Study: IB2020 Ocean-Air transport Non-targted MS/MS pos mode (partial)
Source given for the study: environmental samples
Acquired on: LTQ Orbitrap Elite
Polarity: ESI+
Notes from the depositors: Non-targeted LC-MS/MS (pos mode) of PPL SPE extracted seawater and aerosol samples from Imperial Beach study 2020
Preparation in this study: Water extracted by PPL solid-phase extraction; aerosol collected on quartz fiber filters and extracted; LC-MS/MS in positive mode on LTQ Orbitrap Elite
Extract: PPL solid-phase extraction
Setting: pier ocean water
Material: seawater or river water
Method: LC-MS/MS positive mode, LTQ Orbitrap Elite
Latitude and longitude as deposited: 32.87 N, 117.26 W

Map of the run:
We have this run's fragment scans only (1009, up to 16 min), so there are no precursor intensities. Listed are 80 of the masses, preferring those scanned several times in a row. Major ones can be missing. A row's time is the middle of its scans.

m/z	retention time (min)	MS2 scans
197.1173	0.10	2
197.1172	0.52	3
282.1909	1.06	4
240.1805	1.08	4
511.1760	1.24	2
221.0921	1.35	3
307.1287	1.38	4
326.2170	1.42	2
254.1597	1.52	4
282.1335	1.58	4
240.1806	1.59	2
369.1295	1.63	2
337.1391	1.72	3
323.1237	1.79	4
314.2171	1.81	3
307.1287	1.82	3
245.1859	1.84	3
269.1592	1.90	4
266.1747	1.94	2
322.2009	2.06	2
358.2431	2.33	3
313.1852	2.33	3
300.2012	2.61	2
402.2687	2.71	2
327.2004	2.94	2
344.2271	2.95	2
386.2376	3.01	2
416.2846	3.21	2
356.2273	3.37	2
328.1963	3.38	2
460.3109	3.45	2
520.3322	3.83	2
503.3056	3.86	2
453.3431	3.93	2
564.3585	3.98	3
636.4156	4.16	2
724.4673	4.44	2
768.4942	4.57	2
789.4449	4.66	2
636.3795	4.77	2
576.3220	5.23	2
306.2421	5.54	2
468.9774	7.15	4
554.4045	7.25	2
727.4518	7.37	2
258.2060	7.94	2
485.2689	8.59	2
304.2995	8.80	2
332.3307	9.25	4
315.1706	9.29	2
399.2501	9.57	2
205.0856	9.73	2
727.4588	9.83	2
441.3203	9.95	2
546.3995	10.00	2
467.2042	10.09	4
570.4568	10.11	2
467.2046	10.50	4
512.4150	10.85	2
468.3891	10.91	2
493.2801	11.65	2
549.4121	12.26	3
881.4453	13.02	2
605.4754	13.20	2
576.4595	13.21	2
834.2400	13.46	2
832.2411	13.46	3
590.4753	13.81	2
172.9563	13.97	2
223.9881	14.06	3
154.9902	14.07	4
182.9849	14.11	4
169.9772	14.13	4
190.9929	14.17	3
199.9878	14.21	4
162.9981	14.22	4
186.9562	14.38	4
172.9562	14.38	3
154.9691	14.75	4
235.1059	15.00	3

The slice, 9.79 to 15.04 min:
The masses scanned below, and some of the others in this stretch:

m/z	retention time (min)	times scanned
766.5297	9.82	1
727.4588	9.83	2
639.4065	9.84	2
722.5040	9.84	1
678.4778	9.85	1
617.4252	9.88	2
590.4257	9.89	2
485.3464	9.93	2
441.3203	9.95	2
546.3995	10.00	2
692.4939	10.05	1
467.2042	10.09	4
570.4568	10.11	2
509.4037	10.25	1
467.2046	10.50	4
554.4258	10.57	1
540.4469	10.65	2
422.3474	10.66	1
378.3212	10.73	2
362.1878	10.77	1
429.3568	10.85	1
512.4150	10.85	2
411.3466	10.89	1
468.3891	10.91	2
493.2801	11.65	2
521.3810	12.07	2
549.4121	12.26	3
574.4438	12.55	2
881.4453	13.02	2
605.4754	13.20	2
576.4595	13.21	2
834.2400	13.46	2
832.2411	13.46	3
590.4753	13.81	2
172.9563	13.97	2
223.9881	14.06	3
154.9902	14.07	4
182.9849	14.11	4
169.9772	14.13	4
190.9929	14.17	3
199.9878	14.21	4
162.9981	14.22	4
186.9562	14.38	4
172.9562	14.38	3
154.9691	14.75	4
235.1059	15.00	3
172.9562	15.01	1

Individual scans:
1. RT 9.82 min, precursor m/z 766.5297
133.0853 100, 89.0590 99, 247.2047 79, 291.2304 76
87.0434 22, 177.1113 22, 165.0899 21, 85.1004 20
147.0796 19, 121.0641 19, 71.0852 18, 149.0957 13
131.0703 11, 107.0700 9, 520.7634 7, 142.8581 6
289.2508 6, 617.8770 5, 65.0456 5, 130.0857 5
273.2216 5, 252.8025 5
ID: Tentatively CCCCCCCCCc1ccc(OCCOCCOCCOCCOCCOCCOCCOCCOCCOCCOCCOCCO)cc1 or a related isomer (C39H72O13, [M+NH4]+). Confidence 0.52.
Fragment ions:
- m/z 71.0852 C5H11+
- m/z 85.1004 C6H13+
- m/z 87.0434 C4H7O2+
- m/z 89.0590 C4H9O2+
- m/z 107.0700 C4H11O3+
- m/z 121.0641 C8H9O+
- m/z 131.0703 C6H11O3+
- m/z 133.0853 C6H13O3+
- m/z 147.0796 C10H11O+
- m/z 149.0957 C10H13O+
- m/z 165.0899 C10H13O2+
- m/z 177.1113 C8H17O4+
- m/z 247.2047 C17H27O+
- m/z 289.2508 C20H33O+
- m/z 291.2304 C19H31O2+
Chance of each structure for C39H72O13 [M+NH4]+:
- CCCCCCCCCc1ccc(OCCOCCOCCOCCOCCOCCOCCOCCOCCOCCOCCOCCO)cc1 (33%)
- CCCCCCC(C)(C)c1ccc(OCCOCCOCCOCCOCCOCCOCCOCCOCCOCCOCCOCCO)cc1 (4%)
- other (63%)

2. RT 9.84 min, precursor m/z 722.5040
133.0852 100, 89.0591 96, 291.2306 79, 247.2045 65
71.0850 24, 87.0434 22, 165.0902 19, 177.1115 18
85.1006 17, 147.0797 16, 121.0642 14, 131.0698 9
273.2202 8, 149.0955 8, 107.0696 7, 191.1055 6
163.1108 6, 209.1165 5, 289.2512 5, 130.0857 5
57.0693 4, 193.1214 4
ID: Tentatively CCCCCCCCCc1ccc(OCCOCCOCCOCCOCCOCCOCCOCCOCCOCCOCCO)cc1 or a related isomer (C37H68O12, [M+NH4]+). Confidence 0.53. Class: Phenol ethers.
Fragment ions:
- m/z 57.0693 C4H9+
- m/z 71.0850 C5H11+
- m/z 85.1006 C6H13+
- m/z 87.0434 C4H7O2+
- m/z 89.0591 C4H9O2+
- m/z 107.0696 C4H11O3+
- m/z 121.0642 C8H9O+
- m/z 131.0698 C6H11O3+
- m/z 133.0852 C6H13O3+
- m/z 147.0797 C10H11O+
- m/z 149.0955 C10H13O+
- m/z 163.1108 C11H15O+
- m/z 165.0902 C10H13O2+
- m/z 177.1115 C8H17O4+
- m/z 191.1055 C12H15O2+
- m/z 209.1165 C12H17O3+
- m/z 247.2045 C17H27O+
- m/z 273.2202 C19H29O+
- m/z 289.2512 C20H33O+
- m/z 291.2306 C19H31O2+
Chance of each structure for C37H68O12 [M+NH4]+:
- CCCCCCCCCc1ccc(OCCOCCOCCOCCOCCOCCOCCOCCOCCOCCOCCO)cc1 (37%)
- CCCCCCC(C)(C)c1ccc(OCCOCCOCCOCCOCCOCCOCCOCCOCCOCCOCCO)cc1 (11%)
- CCC(C)CCC(CC)c1ccc(OCCOCCOCCOCCOCCOCCOCCOCCOCCOCCOCCO)cc1 (6%)
- other (46%)

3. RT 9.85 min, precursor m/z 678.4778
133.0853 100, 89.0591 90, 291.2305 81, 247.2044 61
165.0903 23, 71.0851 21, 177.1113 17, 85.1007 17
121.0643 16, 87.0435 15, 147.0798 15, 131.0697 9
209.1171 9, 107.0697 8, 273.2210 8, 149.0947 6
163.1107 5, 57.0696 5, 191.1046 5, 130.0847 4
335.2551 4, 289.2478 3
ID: Tentatively CCCCCCCCCc1ccc(OCCOCCOCCOCCOCCOCCOCCOCCOCCOCCO)cc1 or a related isomer (C35H64O11, [M+NH4]+). Confidence 0.52.
Fragment ions:
- m/z 57.0696 C4H9+
- m/z 71.0851 C5H11+
- m/z 85.1007 C6H13+
- m/z 87.0435 C4H7O2+
- m/z 89.0591 C4H9O2+
- m/z 107.0697 C4H11O3+
- m/z 121.0643 C8H9O+
- m/z 131.0697 C6H11O3+
- m/z 133.0853 C6H13O3+
- m/z 147.0798 C10H11O+
- m/z 149.0947 C10H13O+
- m/z 163.1107 C11H15O+
- m/z 165.0903 C10H13O2+
- m/z 177.1113 C8H17O4+
- m/z 209.1171 C12H17O3+
- m/z 247.2044 C17H27O+
- m/z 291.2305 C19H31O2+
Chance of each structure for C35H64O11 [M+NH4]+:
- CCCCCCCCCc1ccc(OCCOCCOCCOCCOCCOCCOCCOCCOCCOCCO)cc1 (17%)
- CCCCCCC(C)(C)c1ccc(OCCOCCOCCOCCOCCOCCOCCOCCOCCOCCO)cc1 (14%)
- CC(C)CC(C)CC(C)c1ccc(OCCOCCOCCOCCOCCOCCOCCOCCOCCOCCO)cc1 (6%)
- other (63%)

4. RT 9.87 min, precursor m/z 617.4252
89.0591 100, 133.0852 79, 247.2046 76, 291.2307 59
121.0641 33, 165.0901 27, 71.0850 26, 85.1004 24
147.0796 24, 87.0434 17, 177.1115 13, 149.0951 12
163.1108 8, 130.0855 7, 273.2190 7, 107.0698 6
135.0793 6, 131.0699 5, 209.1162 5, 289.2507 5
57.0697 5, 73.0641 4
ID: Likely Nonoxynol-9, CCCCCCCCCc1ccc(OCCOCCOCCOCCOCCOCCOCCOCCOCCO)cc1 (C33H60O10, [M+H]+). Confidence 0.74. Class: Phenol ethers.
Fragment ions:
- m/z 57.0697 C4H9+
- m/z 71.0850 C5H11+
- m/z 73.0641 C4H9O+
- m/z 85.1004 C6H13+
- m/z 87.0434 C4H7O2+
- m/z 89.0591 C4H9O2+
- m/z 107.0698 C4H11O3+
- m/z 121.0641 C8H9O+
- m/z 131.0699 C6H11O3+
- m/z 133.0852 C6H13O3+
- m/z 135.0793 C9H11O+
- m/z 147.0796 C10H11O+
- m/z 149.0951 C10H13O+
- m/z 163.1108 C11H15O+
- m/z 165.0901 C10H13O2+
- m/z 177.1115 C8H17O4+
- m/z 209.1162 C12H17O3+
- m/z 247.2046 C17H27O+
- m/z 273.2190 C19H29O+
- m/z 289.2507 C20H33O+
- m/z 291.2307 C19H31O2+
Chance of each structure for C33H60O10 [M+H]+:
- Nonoxynol-9, CCCCCCCCCc1ccc(OCCOCCOCCOCCOCCOCCOCCOCCOCCO)cc1 (74%)
- CCC(C)CC(C)(CC)c1ccc(OCCOCCOCCOCCOCCOCCOCCOCCOCCO)cc1 (4%)
- other (22%)

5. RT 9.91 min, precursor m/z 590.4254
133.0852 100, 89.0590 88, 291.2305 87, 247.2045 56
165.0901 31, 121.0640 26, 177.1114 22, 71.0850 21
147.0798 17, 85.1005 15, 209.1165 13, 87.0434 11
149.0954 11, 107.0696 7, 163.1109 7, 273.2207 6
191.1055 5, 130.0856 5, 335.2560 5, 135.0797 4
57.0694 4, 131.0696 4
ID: Tentatively CCCCCCCCCc1ccc(OCCOCCOCCOCCOCCOCCOCCOCCO)cc1 or a related isomer (C31H56O9, [M+NH4]+). Confidence 0.52. Class: Phenol ethers.
Fragment ions:
- m/z 57.0694 C4H9+
- m/z 71.0850 C5H11+
- m/z 85.1005 C6H13+
- m/z 87.0434 C4H7O2+
- m/z 107.0696 C4H11O3+
- m/z 121.0640 C8H9O+
- m/z 135.0797 C9H11O+
- m/z 147.0798 C10H11O+
- m/z 149.0954 C10H13O+
- m/z 163.1109 C11H15O+
- m/z 165.0901 C10H13O2+
- m/z 191.1055 C12H15O2+
- m/z 209.1165 C12H17O3+
- m/z 247.2045 C17H27O+
- m/z 273.2207 C19H29O+
- m/z 291.2305 C19H31O2+
Chance of each structure for C31H56O9 [M+NH4]+:
- CCCCCCCCCc1ccc(OCCOCCOCCOCCOCCOCCOCCOCCO)cc1 (30%)
- CCCCCCC(C)(C)c1ccc(OCCOCCOCCOCCOCCOCCOCCOCCO)cc1 (20%)
- other (50%)

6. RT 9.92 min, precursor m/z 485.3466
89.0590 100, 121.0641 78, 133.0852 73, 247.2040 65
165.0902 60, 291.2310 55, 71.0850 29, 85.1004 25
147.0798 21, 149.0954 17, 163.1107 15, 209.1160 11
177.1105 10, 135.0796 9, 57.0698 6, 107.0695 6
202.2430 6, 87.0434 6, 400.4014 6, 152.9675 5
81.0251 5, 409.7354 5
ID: Tentatively CCCCCCCCCc1ccc(OCCOCCOCCOCCOCCOCCO)cc1 or a related isomer (C27H48O7, [M+H]+). Confidence 0.53. Class: Phenol ethers.
Fragment ions:
- m/z 57.0698 C4H9+
- m/z 71.0850 C5H11+
- m/z 85.1004 C6H13+
- m/z 87.0434 C4H7O2+
- m/z 107.0695 C4H11O3+
- m/z 121.0641 C8H9O+
- m/z 135.0796 C9H11O+
- m/z 147.0798 C10H11O+
- m/z 149.0954 C10H13O+
- m/z 163.1107 C11H15O+
- m/z 165.0902 C10H13O2+
- m/z 209.1160 C12H17O3+
- m/z 247.2040 C17H27O+
- m/z 291.2310 C19H31O2+
Chance of each structure for C27H48O7 [M+H]+:
- CCCCCCCCCc1ccc(OCCOCCOCCOCCOCCOCCO)cc1 (32%)
- CCCCCCC(C)(C)c1ccc(OCCOCCOCCOCCOCCOCCO)cc1 (12%)
- CCC(C)CCC(CC)c1ccc(OCCOCCOCCOCCOCCOCCO)cc1 (4%)
- other (52%)

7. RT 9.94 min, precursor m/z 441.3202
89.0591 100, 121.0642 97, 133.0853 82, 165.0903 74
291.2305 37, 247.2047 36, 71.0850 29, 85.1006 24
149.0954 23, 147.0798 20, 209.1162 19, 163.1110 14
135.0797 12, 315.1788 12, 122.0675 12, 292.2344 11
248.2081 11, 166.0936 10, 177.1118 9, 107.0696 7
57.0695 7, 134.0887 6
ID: Tentatively CCCCCCCCCc1ccc(OCCOCCOCCOCCOCCO)cc1 or a related isomer (C25H44O6, [M+H]+). Confidence 0.52. Class: Phenol ethers.
Fragment ions:
- m/z 57.0695 C4H9+
- m/z 71.0850 C5H11+
- m/z 85.1006 C6H13+
- m/z 107.0696 C4H11O3+
- m/z 121.0642 C8H9O+
- m/z 135.0797 C9H11O+
- m/z 147.0798 C10H11O+
- m/z 149.0954 C10H13O+
- m/z 163.1110 C11H15O+
- m/z 165.0903 C10H13O2+
- m/z 209.1162 C12H17O3+
- m/z 247.2047 C17H27O+
- m/z 291.2305 C19H31O2+
- m/z 315.1788 C16H27O6+
Chance of each structure for C25H44O6 [M+H]+:
- CCCCCCCCCc1ccc(OCCOCCOCCOCCOCCO)cc1 (21%)
- CCCCCCC(C)(C)c1ccc(OCCOCCOCCOCCOCCO)cc1 (9%)
- CCC(C)CCC(CC)c1ccc(OCCOCCOCCOCCOCCO)cc1 (4%)
- other (66%)

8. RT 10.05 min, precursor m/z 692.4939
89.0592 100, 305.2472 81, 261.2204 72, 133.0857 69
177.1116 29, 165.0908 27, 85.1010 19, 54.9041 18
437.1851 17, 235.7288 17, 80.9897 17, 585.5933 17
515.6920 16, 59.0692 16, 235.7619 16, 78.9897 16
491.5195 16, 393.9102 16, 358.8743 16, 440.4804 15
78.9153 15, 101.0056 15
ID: Ion formula probably C36H70NO11+. Confidence 0.69.
Fragment ions:
- m/z 85.1010 C6H13+
- m/z 89.0592 C4H9O2+
- m/z 133.0857 C6H13O3+
- m/z 165.0908 C10H13O2+
- m/z 177.1116 C8H17O4+
- m/z 261.2204 C18H29O+
- m/z 440.4804 C29H62NO+
Chance of each structure for C36H66O11 [M+NH4]+:
- CCCCCc1ccc(OCCOCCOCCOCCOCCOCCOCCOCCOCCOCCO)c(CCCCC)c1 (17%)
- CCCCCCCCCCc1ccccc1OCCOCCOCCOCCOCCOCCOCCOCCOCCOCCO (8%)
- other (75%)

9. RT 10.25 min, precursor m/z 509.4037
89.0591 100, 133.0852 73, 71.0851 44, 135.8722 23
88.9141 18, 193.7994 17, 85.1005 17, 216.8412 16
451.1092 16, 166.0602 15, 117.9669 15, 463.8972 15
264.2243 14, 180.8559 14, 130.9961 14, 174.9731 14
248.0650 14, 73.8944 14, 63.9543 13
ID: Ion formula probably C27H57O8+. Confidence 0.53.
Fragment ions:
- m/z 71.0851 C5H11+
- m/z 85.1005 C6H13+
- m/z 130.9961 C4H3O5+
Chance of each structure for C27H56O8 [M+H]+:
- CCCCCCCCCCCCCOCCOCCOCCOCCOCCOCCOCCO (10%)
- other (90%)

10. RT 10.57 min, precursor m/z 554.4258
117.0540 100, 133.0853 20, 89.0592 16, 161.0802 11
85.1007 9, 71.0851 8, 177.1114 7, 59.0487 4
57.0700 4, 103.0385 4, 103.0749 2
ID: Tentatively CCCCCCCCCCCCCOCCOCCOCCOCCOCCOCCOCC(=O)OC or a related isomer (C28H56O9, [M+NH4]+). Confidence 0.51. Class: Carboxylic acids and derivatives.
Fragment ions:
- m/z 71.0851 C5H11+
- m/z 85.1007 C6H13+
- m/z 89.0592 C4H9O2+
- m/z 117.0540 C5H9O3+
- m/z 133.0853 C6H13O3+
- m/z 161.0802 C7H13O4+
- m/z 177.1114 C8H17O4+
Chance of each structure for C28H56O9 [M+NH4]+:
- CCCCCCCCCCCCCOCCOCCOCCOCCOCCOCCOCC(=O)OC (41%)
- CCCCCCCCCCCCOCCOCCOCCOCCOCCOCCOCCC(=O)OC (5%)
- other (54%)

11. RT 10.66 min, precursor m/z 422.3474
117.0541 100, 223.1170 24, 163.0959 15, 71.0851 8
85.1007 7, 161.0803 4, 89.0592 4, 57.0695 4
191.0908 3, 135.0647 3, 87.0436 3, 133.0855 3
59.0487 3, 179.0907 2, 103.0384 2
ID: Tentatively methyl 2-[2-[2-(2-tridecoxyethoxy)ethoxy]ethoxy]acetate, CCCCCCCCCCCCCOCCOCCOCCOCC(=O)OC or a related isomer (C22H44O6, [M+NH4]+). Confidence 0.62. Class: Carboxylic acids and derivatives.
Fragment ions:
- m/z 71.0851 C5H11+
- m/z 85.1007 C6H13+
- m/z 117.0541 C5H9O3+
- m/z 161.0803 C7H13O4+
- m/z 163.0959 C7H15O4+
- m/z 223.1170 C9H19O6+

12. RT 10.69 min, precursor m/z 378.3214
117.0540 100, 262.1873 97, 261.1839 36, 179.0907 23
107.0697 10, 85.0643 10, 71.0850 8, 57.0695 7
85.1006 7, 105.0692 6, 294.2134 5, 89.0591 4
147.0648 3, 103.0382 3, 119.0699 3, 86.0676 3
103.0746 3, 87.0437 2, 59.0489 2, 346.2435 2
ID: Likely formula C20H40O5 ([M+NH4]+, ion C20H44NO5+). Confidence 0.87.
Fragment ions:
- m/z 57.0695 C4H9+
- m/z 71.0850 C5H11+
- m/z 85.0643 C5H9O+
- m/z 85.1006 C6H13+
- m/z 105.0692 C8H9+
- m/z 107.0697 C4H11O3+
- m/z 117.0540 C5H9O3+
- m/z 179.0907 C7H15O5+
Chance of each structure for C20H40O5 [M+NH4]+:
- methyl 2-[2-(2-tridecoxyethoxy)ethoxy]acetate, CCCCCCCCCCCCCOCCOCCOCC(=O)OC (36%)
- other (64%)

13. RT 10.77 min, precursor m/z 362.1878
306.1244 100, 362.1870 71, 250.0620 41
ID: Ion formula probably C21H29ClNO2+. Confidence 0.83.
Fragment ions:
- m/z 250.0620 C13H13ClNO2+
- m/z 306.1244 C17H21ClNO2+ (C4H8 lost)
- m/z 362.1870 C21H29ClNO2+ precursor

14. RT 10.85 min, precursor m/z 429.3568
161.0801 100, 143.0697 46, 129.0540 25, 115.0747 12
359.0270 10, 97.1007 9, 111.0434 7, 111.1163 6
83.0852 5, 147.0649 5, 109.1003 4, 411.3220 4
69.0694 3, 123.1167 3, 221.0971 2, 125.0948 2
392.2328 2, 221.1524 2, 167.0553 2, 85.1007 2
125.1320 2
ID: Likely formula C25H48O5 ([M+H]+, ion C25H49O5+). Confidence 0.77.
Fragment ions:
- m/z 83.0852 C6H11+
- m/z 97.1007 C7H13+
- m/z 111.0434 C6H7O2+
- m/z 111.1163 C8H15+
- m/z 115.0747 C6H11O2+
- m/z 129.0540 C6H9O3+
- m/z 143.0697 C7H11O3+
- m/z 147.0649 C6H11O4+
- m/z 161.0801 C7H13O4+

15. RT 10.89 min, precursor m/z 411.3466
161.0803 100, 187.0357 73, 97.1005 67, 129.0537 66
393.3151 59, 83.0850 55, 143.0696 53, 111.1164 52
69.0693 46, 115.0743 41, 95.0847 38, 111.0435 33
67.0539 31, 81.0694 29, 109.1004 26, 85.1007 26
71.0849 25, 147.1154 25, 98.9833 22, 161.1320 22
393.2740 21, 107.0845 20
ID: Ion formula probably C25H47O4+. Confidence 0.59.
Fragment ions:
- m/z 67.0539 C5H7+
- m/z 69.0693 C5H9+
- m/z 71.0849 C5H11+
- m/z 81.0694 C6H9+
- m/z 83.0850 C6H11+
- m/z 85.1007 C6H13+
- m/z 95.0847 C7H11+
- m/z 97.1005 C7H13+
- m/z 107.0845 C8H11+
- m/z 109.1004 C8H13+
- m/z 111.0435 C6H7O2+
- m/z 111.1164 C8H15+
- m/z 115.0743 C6H11O2+
- m/z 129.0537 C6H9O3+
- m/z 143.0696 C7H11O3+
- m/z 147.1154 C11H15+
- m/z 161.0803 C7H13O4+
- m/z 161.1320 C12H17+

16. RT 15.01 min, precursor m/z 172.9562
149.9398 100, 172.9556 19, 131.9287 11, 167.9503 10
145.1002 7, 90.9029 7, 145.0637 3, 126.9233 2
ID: Reads as inorganic or metal-containing ion. Confidence 0.80.

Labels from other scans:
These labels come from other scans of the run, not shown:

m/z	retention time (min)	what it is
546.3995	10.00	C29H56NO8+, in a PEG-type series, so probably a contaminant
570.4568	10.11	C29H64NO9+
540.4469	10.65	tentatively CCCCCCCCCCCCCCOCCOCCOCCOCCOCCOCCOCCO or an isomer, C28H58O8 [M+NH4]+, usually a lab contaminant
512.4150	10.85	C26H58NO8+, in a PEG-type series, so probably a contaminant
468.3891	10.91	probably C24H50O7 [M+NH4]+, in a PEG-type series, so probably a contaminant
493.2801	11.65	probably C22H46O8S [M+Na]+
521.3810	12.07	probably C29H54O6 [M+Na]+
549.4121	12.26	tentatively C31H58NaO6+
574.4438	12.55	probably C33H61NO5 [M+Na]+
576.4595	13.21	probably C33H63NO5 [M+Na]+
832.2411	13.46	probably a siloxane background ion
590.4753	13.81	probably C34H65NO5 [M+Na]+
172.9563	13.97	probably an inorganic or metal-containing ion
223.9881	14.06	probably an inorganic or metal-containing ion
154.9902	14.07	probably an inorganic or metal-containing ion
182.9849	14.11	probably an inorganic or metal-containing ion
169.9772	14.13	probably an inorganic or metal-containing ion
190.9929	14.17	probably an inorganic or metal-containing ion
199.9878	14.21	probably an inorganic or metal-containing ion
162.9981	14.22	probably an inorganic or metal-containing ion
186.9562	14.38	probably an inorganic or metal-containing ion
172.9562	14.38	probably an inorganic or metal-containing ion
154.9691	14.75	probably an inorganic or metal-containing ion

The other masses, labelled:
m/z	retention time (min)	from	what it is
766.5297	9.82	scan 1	tentatively CCCCCCCCCc1ccc(OCCOCCOCCOCCOCCOCCOCCOCCOCCOCCOCCOCCO)cc1 or an isomer, C39H72O13 [M+NH4]+, usually a lab contaminant
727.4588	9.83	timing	probably [M+Na]+ of the molecule that gives 722.5040 (C37H68O12), usually a lab contaminant
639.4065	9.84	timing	probably [M+Na]+ of the molecule that gives 617.4252 (likely Nonoxynol-9), usually a lab contaminant
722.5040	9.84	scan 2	tentatively CCCCCCCCCc1ccc(OCCOCCOCCOCCOCCOCCOCCOCCOCCOCCOCCO)cc1 or an isomer, C37H68O12 [M+NH4]+, usually a lab contaminant
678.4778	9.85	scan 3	tentatively CCCCCCCCCc1ccc(OCCOCCOCCOCCOCCOCCOCCOCCOCCOCCO)cc1 or an isomer, C35H64O11 [M+NH4]+, usually a lab contaminant
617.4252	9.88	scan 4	likely Nonoxynol-9, C33H60O10 [M+H]+, usually a lab contaminant
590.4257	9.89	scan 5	tentatively CCCCCCCCCc1ccc(OCCOCCOCCOCCOCCOCCOCCOCCO)cc1 or an isomer, C31H56O9 [M+NH4]+, usually a lab contaminant
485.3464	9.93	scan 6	tentatively CCCCCCCCCc1ccc(OCCOCCOCCOCCOCCOCCO)cc1 or an isomer, C27H48O7 [M+H]+, usually a lab contaminant
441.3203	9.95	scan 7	tentatively CCCCCCCCCc1ccc(OCCOCCOCCOCCOCCO)cc1 or an isomer, C25H44O6 [M+H]+, usually a lab contaminant
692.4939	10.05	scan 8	tentatively C36H70NO11+
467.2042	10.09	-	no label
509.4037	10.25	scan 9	tentatively C27H57O8+, in a PEG-type series, so probably a contaminant
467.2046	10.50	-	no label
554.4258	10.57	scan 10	tentatively CCCCCCCCCCCCCOCCOCCOCCOCCOCCOCCOCC(=O)OC or an isomer, C28H56O9 [M+NH4]+, usually a lab contaminant
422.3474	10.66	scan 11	tentatively methyl 2-[2-[2-(2-tridecoxyethoxy)ethoxy]ethoxy]acetate or an isomer, C22H44O6 [M+NH4]+, usually a lab contaminant
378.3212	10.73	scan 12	probably C20H40O5 [M+NH4]+
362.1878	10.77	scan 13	tentatively C21H29ClNO2+
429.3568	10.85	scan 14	probably C25H48O5 [M+H]+
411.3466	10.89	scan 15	tentatively C25H47O4+
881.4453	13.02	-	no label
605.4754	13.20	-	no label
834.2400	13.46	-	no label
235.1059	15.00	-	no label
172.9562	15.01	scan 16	probably an inorganic or metal-containing ion

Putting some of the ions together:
- At 9.84 min, 2 masses probably come from one molecule, tentatively CCCCCCCCCc1ccc(OCCOCCOCCOCCOCCOCCOCCOCCOCCOCCOCCO)cc1 or an isomer (C37H68O12), usually a lab contaminant: 722.5040 [M+NH4]+ and 727.4588 [M+Na]+.
- At 9.88 min, 2 masses probably come from one molecule, likely Nonoxynol-9 (C33H60O10), usually a lab contaminant: 617.4252 [M+H]+ and 639.4065 [M+Na]+.